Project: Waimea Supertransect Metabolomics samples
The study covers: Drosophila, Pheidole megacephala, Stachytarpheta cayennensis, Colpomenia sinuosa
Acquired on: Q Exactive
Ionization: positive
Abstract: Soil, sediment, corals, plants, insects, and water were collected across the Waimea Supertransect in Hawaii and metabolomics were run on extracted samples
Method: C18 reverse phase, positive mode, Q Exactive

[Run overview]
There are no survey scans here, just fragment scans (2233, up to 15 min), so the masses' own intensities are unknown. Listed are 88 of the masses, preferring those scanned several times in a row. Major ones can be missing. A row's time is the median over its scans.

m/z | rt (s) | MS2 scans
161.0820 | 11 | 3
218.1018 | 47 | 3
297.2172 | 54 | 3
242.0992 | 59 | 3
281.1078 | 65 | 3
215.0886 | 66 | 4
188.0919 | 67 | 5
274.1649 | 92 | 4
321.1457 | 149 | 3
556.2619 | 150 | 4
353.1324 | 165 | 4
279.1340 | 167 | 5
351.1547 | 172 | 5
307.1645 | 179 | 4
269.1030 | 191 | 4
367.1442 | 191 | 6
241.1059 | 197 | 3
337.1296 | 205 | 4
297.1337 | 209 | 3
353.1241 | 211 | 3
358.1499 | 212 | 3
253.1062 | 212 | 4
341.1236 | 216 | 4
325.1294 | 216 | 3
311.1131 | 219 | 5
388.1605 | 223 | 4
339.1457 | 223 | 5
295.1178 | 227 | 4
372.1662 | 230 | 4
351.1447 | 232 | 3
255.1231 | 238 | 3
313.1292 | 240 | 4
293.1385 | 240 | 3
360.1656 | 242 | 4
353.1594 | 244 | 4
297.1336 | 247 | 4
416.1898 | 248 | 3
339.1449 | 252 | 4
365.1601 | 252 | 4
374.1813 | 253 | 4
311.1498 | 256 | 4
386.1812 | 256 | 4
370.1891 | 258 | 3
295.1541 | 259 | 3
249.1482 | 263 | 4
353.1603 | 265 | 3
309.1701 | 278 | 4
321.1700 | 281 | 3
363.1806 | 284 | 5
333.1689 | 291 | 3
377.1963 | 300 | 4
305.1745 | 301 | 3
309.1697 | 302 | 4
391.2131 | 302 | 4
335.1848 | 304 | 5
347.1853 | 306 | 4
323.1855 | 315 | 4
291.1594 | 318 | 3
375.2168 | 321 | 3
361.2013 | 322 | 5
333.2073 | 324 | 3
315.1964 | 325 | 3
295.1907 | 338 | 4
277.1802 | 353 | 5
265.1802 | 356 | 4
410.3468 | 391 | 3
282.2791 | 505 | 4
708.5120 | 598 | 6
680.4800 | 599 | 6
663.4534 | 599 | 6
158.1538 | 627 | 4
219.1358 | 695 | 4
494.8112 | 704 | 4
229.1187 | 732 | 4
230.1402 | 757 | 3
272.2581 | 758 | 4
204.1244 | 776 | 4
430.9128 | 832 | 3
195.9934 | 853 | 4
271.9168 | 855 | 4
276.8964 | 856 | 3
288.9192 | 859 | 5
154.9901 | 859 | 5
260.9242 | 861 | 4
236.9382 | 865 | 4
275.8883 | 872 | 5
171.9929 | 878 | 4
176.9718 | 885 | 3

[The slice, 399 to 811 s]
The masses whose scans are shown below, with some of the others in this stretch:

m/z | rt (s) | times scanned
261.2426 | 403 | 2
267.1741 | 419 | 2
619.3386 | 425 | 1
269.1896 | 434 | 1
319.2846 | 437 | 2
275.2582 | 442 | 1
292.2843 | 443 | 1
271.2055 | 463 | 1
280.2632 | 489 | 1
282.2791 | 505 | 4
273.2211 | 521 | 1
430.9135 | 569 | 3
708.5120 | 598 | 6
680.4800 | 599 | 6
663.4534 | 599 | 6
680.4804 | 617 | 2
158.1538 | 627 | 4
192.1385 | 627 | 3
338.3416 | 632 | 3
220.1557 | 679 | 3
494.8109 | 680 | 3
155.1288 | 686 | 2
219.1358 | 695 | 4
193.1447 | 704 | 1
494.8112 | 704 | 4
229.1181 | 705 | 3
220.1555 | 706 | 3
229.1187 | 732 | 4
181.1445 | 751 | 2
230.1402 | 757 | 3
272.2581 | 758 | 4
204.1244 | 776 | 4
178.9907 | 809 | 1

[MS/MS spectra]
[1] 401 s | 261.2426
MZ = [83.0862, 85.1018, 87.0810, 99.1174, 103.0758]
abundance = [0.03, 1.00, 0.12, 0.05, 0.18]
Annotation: Assigned ions: 103.0758 C5H11O2+, 99.1174 C7H15+, 87.0810 C5H11O+, 85.1018 C6H13+. Likely formula C15H32O3 ([M+H]+, ion C15H33O3+).
Chance of each structure for C15H32O3 [M+H]+:
CCCCCCCCCCOCCOCC(C)O (in silico) (0.12)
none of these (0.88)

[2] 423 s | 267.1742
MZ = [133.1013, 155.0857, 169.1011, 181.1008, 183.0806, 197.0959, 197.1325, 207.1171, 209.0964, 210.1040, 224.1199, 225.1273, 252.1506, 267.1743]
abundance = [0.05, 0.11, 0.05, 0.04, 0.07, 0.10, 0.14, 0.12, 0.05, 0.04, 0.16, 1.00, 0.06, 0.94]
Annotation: Ion formula C19H23O+; adduct and structure open.

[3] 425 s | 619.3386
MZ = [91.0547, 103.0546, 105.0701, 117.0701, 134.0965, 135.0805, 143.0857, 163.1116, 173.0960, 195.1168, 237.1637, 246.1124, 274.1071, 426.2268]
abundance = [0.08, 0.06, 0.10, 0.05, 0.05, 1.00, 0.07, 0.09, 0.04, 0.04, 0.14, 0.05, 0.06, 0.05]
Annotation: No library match. No formula scored well. Small ions: 143.0857 C11H11+, 134.0965 C9H12N+, 105.0701 C8H9+, 103.0546 C8H7+, 91.0547 C7H7+.

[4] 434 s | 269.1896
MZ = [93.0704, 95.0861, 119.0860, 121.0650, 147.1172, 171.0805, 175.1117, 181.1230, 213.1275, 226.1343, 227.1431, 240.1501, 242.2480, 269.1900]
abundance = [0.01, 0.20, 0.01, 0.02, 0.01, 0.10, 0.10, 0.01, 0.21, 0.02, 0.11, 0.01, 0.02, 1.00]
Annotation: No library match. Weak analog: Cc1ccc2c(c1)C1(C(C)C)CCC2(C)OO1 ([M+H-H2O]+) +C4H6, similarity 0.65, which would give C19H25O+. Formula candidates: C19H25O+ 0.84. Mass differences fit C3H6 to 227.1431, C4H8 to 213.1275. Small ions: 147.1172 C11H15+, 119.0860 C9H11+, 95.0861 C7H11+, 93.0704 C7H9+.

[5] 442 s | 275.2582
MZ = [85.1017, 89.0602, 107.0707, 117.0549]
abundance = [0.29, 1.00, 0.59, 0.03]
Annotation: Ion formula C16H35O3+; adduct and structure open. Likely class: Organooxygen compounds.

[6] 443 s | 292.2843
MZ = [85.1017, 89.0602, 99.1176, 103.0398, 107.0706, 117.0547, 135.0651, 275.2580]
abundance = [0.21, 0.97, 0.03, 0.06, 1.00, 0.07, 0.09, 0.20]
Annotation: [M+NH4]+ of C16H34O3; a weak lead is 2-(2-dodecoxyethoxy)ethanol, CCCCCCCCCCCCOCCOCCO or something close to it. Likely class: Organooxygen compounds.

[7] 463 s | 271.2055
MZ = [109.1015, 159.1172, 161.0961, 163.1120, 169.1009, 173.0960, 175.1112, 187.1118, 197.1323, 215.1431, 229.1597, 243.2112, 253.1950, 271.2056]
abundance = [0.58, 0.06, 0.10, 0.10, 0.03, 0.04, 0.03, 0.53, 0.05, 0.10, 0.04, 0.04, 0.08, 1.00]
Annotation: Ion formula C19H27O+; adduct and structure open.

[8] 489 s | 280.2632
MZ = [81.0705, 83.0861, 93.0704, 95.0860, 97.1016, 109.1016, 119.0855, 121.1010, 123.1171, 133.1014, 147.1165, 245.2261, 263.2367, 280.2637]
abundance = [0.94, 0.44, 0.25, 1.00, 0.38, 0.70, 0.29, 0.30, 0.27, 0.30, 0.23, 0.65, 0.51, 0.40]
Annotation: Probably FA 18:2 amide, C18H33NO, as [M+H]+.

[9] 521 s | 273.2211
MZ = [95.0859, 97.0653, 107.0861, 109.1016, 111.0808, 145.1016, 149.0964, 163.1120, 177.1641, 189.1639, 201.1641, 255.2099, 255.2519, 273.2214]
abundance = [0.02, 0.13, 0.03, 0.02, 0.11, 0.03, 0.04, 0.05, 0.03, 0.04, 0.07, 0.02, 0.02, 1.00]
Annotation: Likely formula C19H28O ([M+H]+, ion C19H29O+).

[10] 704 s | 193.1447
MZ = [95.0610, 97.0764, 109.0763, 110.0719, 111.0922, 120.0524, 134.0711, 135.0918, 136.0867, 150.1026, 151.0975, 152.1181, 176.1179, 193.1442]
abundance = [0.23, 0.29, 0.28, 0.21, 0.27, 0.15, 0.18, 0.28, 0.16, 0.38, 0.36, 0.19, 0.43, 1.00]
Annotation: Ion formula C10H17N4+; adduct and structure open.

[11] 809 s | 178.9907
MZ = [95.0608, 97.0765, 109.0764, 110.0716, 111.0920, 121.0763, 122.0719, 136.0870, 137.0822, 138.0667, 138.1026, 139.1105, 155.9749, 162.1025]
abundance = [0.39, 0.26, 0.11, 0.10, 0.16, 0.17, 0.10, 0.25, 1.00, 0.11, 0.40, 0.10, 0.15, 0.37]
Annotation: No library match. No formula scored well.

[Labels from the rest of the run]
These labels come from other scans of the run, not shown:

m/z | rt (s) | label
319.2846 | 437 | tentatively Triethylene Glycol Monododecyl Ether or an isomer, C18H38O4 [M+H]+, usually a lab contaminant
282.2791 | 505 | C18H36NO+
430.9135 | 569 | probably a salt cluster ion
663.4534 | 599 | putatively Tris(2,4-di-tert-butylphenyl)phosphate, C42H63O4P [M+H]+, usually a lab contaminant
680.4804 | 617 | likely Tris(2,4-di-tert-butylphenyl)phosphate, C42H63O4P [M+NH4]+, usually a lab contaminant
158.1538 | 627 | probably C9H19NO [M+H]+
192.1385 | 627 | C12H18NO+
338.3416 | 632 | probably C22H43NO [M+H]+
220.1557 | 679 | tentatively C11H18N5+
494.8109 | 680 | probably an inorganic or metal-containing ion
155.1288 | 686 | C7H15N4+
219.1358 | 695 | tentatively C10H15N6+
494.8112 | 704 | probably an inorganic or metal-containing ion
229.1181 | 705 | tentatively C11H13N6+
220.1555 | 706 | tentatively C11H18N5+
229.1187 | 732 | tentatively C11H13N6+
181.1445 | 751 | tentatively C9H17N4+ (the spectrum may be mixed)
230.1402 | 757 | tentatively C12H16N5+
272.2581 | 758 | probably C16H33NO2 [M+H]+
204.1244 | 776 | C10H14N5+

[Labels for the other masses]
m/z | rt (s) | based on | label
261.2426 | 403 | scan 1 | probably C15H32O3 [M+H]+
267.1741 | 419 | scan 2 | C19H23O+
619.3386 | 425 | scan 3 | unknown
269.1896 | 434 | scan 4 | unknown
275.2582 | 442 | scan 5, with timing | probably [M+H]+ of the molecule that gives 292.2843 (tentatively 2-(2-dodecoxyethoxy)ethanol or an isomer), usually a lab contaminant
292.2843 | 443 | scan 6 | tentatively 2-(2-dodecoxyethoxy)ethanol or an isomer, C16H34O3 [M+NH4]+, usually a lab contaminant
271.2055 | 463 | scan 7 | C19H27O+
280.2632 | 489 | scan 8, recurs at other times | likely FA 18:2 amide, C18H33NO [M+H]+ (perhaps background, or a peak's tail)
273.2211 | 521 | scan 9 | probably C19H28O [M+H]+
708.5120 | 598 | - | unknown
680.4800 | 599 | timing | probably [M+NH4]+ of the molecule that gives 663.4534 (putatively Tris(2,4-di-tert-butylphenyl)phosphate), usually a lab contaminant
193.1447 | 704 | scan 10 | C10H17N4+
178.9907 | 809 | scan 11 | unknown

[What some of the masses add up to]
- At 443 s, 2 masses probably come from one molecule, tentatively 2-(2-dodecoxyethoxy)ethanol or an isomer (C16H34O3), usually a lab contaminant: 292.2843 [M+NH4]+ and 275.2582 [M+H]+.
- At 599 s, 2 masses probably come from one molecule, putatively Tris(2,4-di-tert-butylphenyl)phosphate (C42H63O4P), usually a lab contaminant: 663.4534 [M+H]+ and 680.4800 [M+NH4]+.